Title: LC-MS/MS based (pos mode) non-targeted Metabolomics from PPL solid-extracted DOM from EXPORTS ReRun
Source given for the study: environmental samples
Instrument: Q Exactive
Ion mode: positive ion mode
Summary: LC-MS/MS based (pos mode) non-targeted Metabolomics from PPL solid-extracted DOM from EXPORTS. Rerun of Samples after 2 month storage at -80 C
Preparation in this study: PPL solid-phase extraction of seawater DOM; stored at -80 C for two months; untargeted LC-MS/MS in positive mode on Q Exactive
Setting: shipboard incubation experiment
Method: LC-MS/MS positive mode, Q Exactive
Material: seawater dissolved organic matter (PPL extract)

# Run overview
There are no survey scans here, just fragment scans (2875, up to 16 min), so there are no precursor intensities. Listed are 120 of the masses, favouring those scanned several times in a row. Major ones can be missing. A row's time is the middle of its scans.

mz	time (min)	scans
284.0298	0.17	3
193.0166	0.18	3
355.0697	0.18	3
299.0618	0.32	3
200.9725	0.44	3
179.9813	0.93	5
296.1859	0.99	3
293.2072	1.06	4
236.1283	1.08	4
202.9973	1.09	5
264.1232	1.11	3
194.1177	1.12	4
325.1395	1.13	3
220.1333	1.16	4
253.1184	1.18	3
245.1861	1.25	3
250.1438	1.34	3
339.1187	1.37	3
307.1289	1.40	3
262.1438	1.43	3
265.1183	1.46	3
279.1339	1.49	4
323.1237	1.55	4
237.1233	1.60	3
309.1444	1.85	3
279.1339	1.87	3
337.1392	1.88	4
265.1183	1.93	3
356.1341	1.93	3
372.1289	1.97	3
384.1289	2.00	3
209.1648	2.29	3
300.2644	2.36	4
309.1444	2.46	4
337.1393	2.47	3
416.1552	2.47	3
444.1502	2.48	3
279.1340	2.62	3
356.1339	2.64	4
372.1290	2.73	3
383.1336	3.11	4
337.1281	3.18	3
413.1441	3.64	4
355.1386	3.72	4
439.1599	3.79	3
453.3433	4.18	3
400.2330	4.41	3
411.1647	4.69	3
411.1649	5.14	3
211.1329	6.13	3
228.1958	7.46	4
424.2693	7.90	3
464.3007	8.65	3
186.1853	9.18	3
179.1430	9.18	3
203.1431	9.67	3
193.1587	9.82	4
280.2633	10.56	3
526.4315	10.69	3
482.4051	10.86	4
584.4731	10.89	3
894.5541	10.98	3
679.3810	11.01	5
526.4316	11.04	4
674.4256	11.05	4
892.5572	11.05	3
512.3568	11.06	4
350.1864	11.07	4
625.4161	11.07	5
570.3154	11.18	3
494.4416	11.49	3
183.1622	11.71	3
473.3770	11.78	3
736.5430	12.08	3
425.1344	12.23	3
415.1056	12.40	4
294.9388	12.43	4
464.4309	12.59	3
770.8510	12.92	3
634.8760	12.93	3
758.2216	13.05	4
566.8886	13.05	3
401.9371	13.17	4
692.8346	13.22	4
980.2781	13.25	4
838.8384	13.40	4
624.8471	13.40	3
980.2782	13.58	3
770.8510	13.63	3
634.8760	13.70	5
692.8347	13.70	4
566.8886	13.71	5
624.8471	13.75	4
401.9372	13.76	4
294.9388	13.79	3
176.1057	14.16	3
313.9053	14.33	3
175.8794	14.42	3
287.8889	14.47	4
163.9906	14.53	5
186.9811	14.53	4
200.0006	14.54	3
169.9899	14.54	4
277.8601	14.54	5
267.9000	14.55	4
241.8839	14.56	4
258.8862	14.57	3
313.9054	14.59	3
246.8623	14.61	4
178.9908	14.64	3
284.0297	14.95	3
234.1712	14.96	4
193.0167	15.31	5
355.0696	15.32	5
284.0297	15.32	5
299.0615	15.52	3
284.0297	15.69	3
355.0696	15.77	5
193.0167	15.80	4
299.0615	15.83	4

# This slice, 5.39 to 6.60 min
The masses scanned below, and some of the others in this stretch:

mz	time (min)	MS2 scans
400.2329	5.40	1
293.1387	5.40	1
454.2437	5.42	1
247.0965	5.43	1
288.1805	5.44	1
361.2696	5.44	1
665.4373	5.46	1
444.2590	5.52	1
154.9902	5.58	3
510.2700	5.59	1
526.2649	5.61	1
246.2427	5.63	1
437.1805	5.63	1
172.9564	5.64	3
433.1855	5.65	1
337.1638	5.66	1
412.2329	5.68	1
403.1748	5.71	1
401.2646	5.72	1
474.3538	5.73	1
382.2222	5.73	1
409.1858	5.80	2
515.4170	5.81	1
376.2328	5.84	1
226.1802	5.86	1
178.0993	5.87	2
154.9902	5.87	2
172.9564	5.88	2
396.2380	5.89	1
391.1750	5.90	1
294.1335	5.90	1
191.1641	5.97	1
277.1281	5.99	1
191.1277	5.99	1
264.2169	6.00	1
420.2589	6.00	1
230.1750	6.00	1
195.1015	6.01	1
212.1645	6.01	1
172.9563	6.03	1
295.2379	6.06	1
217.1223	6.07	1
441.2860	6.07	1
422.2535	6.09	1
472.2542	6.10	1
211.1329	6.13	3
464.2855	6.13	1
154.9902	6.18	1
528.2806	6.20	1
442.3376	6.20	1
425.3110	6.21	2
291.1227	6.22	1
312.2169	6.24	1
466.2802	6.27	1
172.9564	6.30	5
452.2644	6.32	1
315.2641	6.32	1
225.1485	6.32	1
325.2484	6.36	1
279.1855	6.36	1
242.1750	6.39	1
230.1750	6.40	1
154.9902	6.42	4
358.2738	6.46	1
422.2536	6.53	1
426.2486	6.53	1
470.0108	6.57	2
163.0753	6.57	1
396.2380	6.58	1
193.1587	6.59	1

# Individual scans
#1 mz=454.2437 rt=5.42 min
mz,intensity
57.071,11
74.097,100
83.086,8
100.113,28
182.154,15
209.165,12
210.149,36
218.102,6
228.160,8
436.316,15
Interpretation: Small ions: 100.113 C6H14N+, 83.086 C6H11+, 74.097 C4H12N+.

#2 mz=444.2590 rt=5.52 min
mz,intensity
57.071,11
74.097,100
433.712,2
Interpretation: Small ions: 74.097 C4H12N+. Formula candidates: C22H38NO8+ 0.65.

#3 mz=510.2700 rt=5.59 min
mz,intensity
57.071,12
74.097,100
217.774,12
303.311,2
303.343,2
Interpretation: Small ions: 74.097 C4H12N+. Formula candidates: C26H40NO9+ 0.21.

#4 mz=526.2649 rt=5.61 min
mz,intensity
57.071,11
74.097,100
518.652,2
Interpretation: Small ions: 74.097 C4H12N+. Formula candidates: C26H40NO10+ 0.60.

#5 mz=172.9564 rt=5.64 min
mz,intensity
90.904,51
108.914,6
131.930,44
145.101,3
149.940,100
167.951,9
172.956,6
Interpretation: Likely inorganic or metal-containing ion.

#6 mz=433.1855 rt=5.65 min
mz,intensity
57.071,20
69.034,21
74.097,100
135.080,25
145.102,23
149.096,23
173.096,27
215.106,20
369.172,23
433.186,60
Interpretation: Ion C23H29O8+, likely [M+H]+ of C23H28O8; structure open.
Candidates for C23H28O8 [M+H]+, with the chance of each: Salvinorin A, COC(=O)C1CC(OC(C)=O)C(=O)C2C1(C)CCC1C(=O)OC(c3ccoc3)CC12C 0.45; CC(=O)OC1C2OC(=O)C3c4ccoc4CC(C32)C(C)(C=O)C12OC(C)(O)CC2(C)C 0.06; sethukarailide, C=C(C)C1CCC2(O)C(=O)OC(CC(C)=Cc3cc(C(=O)OC)c(o3)C1)C2OC(C)=O 0.05; something else 0.44
Peak formulas, by exact mass: 57.071 C4H9+; 69.034 C4H5O+; 135.080 C9H11O+; 145.102 C11H13+; 149.096 C10H13O+; 173.096 C12H13O+; 215.106 C14H15O2+; 433.186 C23H29O8+ (precursor)

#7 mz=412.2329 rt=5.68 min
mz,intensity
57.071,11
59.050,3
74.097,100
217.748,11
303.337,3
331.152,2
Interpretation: Ion formula probably C21H34NO7+.
Peak formulas, by exact mass: 57.071 C4H9+; 74.097 C4H12N+

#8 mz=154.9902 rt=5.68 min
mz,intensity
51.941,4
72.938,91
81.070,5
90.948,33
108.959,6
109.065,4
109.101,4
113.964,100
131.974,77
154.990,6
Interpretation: Likely inorganic or metal-containing ion.

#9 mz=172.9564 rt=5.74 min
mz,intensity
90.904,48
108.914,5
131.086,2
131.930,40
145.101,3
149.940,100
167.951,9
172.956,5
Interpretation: Likely inorganic or metal-containing ion.

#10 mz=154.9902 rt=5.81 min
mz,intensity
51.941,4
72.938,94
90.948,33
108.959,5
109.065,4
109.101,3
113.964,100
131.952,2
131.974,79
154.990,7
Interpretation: Likely inorganic or metal-containing ion.

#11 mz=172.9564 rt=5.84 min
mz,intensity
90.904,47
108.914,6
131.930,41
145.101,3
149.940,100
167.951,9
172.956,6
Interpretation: Likely inorganic or metal-containing ion.

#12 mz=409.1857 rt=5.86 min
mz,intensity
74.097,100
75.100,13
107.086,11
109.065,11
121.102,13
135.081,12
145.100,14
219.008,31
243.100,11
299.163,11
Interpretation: Ion C21H29O8+, likely [M+H]+ of C21H28O8; structure open.

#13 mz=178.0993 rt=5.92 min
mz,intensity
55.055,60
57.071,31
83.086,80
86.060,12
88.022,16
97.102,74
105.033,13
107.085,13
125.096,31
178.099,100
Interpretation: Ion C8H17ClNO+, likely [M+H]+ of C8H16ClNO; structure open.
Candidates for C8H16ClNO [M+H]+, with the chance of each: 8-chlorooctanamide, NC(=O)CCCCCCCCl 0.34; 3-chlorooctanamide, CCCCCC(Cl)CC(N)=O 0.06; something else 0.60
Peak formulas, by exact mass: 55.055 C4H7+; 57.071 C4H9+; 83.086 C6H11+ (loss of C2H6ClNO); 86.060 C4H8NO+ (loss of C4H9Cl); 97.102 C7H13+ (loss of CH4ClNO); 178.099 C8H17ClNO+ (precursor)

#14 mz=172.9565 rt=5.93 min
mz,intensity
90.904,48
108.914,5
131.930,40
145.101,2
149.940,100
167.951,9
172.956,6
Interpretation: Likely inorganic or metal-containing ion.

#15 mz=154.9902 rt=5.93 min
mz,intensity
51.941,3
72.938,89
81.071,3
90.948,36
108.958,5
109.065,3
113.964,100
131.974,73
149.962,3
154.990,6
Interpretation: Likely inorganic or metal-containing ion.

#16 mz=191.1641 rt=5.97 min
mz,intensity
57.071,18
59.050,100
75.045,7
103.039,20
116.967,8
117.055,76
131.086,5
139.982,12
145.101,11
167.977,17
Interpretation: Ion C10H23O3+, likely [M+H]+ of C10H22O3; structure open.

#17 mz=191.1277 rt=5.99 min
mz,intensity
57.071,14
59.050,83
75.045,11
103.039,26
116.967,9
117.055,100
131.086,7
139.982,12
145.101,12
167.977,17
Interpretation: Ion C9H19O4+, likely [M+H]+ of C9H18O4; structure open.
Peak formulas, by exact mass: 57.071 C4H9+; 59.050 C3H7O+; 75.045 C3H7O2+; 103.039 C4H7O3+ (loss of C5H12O); 117.055 C5H9O3+ (loss of C4H10O)

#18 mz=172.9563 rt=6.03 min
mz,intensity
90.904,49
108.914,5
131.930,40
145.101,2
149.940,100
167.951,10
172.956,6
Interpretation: Likely inorganic or metal-containing ion.

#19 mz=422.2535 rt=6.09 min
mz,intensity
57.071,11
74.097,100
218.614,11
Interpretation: Ion formula probably C23H36NO6+. A better scan would help confirm this.
Peak formulas, by exact mass: 57.071 C4H9+; 74.097 C4H12N+

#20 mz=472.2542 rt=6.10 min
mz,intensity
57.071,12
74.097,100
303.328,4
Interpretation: Small ions: 74.097 C4H12N+. Formula candidates: C23H38NO9+ 0.33.

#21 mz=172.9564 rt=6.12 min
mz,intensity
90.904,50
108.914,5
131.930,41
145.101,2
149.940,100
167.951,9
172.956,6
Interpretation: Likely inorganic or metal-containing ion.

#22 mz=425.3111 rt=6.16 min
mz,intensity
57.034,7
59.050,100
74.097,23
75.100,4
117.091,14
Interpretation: [M+H]+ of C21H44O8; a weak lead is CC(O)COCC(C)OCC(C)OCC(C)OCC(C)OCC(C)OCC(C)O or something close to it. Likely class: Organooxygen compounds.
Peak formulas, by exact mass: 57.034 C3H5O+; 59.050 C3H7O+; 117.091 C6H13O2+

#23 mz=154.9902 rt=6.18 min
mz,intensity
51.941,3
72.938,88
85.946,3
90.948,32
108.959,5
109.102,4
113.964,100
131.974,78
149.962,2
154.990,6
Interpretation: Likely inorganic or metal-containing ion.

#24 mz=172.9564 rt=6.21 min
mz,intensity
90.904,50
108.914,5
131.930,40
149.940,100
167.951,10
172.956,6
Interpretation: Likely inorganic or metal-containing ion.

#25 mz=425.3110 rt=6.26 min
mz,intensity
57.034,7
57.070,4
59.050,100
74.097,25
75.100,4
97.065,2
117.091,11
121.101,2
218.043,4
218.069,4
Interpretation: [M+H]+ of C21H44O8; a weak lead is CC(O)COCC(C)OCC(C)OCC(C)OCC(C)OCC(C)OCC(C)O or something close to it. Likely class: Organooxygen compounds.
Peak formulas, by exact mass: 57.034 C3H5O+; 57.070 C4H9+; 59.050 C3H7O+; 117.091 C6H13O2+

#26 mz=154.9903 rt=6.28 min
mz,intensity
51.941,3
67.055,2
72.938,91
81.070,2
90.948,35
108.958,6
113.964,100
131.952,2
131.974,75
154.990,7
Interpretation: Likely inorganic or metal-containing ion.

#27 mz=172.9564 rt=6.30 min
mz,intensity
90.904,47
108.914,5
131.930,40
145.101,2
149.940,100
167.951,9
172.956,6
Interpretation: Likely inorganic or metal-containing ion.

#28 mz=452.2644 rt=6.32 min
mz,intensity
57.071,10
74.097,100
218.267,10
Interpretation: Small ions: 74.097 C4H12N+. Formula candidates: C24H38NO7+ 0.37.

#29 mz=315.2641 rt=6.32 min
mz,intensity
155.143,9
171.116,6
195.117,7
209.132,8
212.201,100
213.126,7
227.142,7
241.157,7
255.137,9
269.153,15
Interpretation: Ion C17H35N2O3+, likely [M+H]+ of C17H34N2O3; structure open. Likely class: Carboxylic acids and derivatives.
Candidates, with the chance of each: 2-[3-(decanoylamino)propyl-dimethylazaniumyl]acetate, CCCCCCCCCC(=O)NCCC[N+](C)(C)CC(=O)[O-] as [M+H]+ 0.19; carboxymethyl-[3-(decanoylamino)propyl]-dimethylazanium, CCCCCCCCCC(=O)NCCC[N+](C)(C)CC(=O)O as [M]+ 0.05; something else 0.76
Peak formulas, by exact mass: 155.143 C10H19O+; 171.116 C13H15+; 212.201 C13H26NO+

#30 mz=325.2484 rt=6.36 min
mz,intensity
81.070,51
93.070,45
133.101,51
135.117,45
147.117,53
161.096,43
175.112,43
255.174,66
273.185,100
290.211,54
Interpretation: Ion formula C18H33N2O3+; adduct and structure open. A better scan would help confirm this.
Peak formulas, by exact mass: 81.070 C6H9+; 93.070 C7H9+; 133.101 C10H13+; 135.117 C10H15+; 147.117 C11H15+; 161.096 C11H13O+; 175.112 C12H15O+

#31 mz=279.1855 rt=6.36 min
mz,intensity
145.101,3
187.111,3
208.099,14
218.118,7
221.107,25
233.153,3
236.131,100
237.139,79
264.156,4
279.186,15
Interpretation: Ion C19H23N2+, likely [M+H]+ of C19H22N2; structure open.
Candidates for C19H22N2 [M+H]+, with the chance of each: CCN(c1ccc(-c2cc3ccccc3[nH]2)cc1)C(C)C (in silico) 0.10; something else 0.90
Peak formulas, by exact mass: 208.099 C14H12N2+•; 221.107 C15H13N2+ (loss of C4H10); 236.131 C16H16N2+•; 237.139 C16H17N2+ (loss of C3H6); 279.186 C19H23N2+ (precursor)

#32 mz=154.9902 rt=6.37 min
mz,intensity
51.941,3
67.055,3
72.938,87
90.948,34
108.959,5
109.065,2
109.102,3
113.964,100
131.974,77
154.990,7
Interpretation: Likely inorganic or metal-containing ion.

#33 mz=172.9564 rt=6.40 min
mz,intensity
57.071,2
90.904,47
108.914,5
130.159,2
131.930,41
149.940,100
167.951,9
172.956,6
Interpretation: Likely inorganic or metal-containing ion.

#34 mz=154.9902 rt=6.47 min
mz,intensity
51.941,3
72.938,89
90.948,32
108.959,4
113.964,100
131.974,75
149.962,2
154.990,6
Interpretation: Likely inorganic or metal-containing ion.

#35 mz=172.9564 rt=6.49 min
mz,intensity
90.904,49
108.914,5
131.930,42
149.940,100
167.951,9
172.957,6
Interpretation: Likely inorganic or metal-containing ion.

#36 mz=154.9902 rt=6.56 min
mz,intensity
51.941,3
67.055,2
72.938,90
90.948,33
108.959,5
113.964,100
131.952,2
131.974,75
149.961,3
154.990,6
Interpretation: Likely inorganic or metal-containing ion.

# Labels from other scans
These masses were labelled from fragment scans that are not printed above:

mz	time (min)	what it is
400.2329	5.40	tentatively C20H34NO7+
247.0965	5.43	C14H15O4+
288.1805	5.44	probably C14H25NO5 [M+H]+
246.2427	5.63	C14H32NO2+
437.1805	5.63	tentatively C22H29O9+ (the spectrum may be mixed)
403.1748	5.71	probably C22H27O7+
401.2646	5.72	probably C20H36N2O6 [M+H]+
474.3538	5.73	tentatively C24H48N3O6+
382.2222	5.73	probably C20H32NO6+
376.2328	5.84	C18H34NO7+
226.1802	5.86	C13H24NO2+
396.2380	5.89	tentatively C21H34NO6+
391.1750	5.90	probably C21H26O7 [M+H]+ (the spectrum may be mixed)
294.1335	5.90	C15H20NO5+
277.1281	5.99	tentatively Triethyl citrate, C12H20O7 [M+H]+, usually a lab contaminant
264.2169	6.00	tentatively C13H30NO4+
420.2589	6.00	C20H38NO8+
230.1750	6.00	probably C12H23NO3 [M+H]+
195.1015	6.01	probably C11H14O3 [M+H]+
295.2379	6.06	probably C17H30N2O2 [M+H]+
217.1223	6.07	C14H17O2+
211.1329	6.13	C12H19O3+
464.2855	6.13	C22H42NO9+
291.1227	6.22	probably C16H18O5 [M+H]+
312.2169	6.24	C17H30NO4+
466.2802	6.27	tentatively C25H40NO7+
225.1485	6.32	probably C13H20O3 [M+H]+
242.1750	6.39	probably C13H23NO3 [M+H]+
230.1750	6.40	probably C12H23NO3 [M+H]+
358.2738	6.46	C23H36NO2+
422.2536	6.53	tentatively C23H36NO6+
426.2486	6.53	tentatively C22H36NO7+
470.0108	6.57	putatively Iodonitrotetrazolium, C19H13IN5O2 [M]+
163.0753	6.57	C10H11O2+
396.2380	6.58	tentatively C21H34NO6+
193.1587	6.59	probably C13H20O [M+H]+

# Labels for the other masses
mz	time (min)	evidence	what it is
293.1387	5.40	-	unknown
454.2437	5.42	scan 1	unknown
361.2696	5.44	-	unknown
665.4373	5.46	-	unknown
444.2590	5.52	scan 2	unknown
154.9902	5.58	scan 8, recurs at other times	probably an inorganic or metal-containing ion (perhaps background, or a peak's tail)
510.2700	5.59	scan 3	unknown
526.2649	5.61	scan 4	unknown
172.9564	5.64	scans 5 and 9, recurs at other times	probably an inorganic or metal-containing ion (perhaps background, or a peak's tail)
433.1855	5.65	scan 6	probably C23H28O8 [M+H]+
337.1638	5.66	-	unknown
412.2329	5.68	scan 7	tentatively C21H34NO7+
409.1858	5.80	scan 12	probably C21H28O8 [M+H]+
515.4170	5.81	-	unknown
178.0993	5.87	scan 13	probably C8H16ClNO [M+H]+
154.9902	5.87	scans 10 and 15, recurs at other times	probably an inorganic or metal-containing ion (perhaps background, or a peak's tail)
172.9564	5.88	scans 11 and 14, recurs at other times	probably an inorganic or metal-containing ion (perhaps background, or a peak's tail)
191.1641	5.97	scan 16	probably C10H22O3 [M+H]+
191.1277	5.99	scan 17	probably C9H18O4 [M+H]+
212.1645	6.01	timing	probably [M+H-H2O]+ of the molecule that gives 230.1750 (C12H23NO3)
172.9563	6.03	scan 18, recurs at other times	probably an inorganic or metal-containing ion (perhaps background, or a peak's tail)
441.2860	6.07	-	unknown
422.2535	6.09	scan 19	tentatively C23H36NO6+
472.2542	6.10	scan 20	unknown
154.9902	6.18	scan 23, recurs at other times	probably an inorganic or metal-containing ion (perhaps background, or a peak's tail)
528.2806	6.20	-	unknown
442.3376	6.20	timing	probably [M+NH4]+ of the molecule that gives 425.3110 (tentatively CC(O)COCC(C)OCC(C)OCC(C)OCC(C)OCC(C)OCC(C)O or an isomer), usually a lab contaminant
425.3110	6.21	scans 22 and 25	tentatively CC(O)COCC(C)OCC(C)OCC(C)OCC(C)OCC(C)OCC(C)O or an isomer, C21H44O8 [M+H]+, usually a lab contaminant
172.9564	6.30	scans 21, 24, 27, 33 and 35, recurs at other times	probably an inorganic or metal-containing ion (perhaps background, or a peak's tail)
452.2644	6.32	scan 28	unknown
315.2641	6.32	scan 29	probably C17H34N2O3 [M+H]+
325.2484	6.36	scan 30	probably C18H33N2O3+
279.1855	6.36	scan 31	probably C19H22N2 [M+H]+
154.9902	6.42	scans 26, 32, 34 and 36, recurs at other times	probably an inorganic or metal-containing ion (perhaps background, or a peak's tail)

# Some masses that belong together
- At 6.00 min, 2 masses probably come from one molecule, C12H23NO3: 230.1750 [M+H]+ and 212.1645 [M+H-H2O]+.
- At 6.21 min, 2 masses probably come from one molecule, tentatively CC(O)COCC(C)OCC(C)OCC(C)OCC(C)OCC(C)OCC(C)O or an isomer (C21H44O8), usually a lab contaminant: 425.3110 [M+H]+ and 442.3376 [M+NH4]+.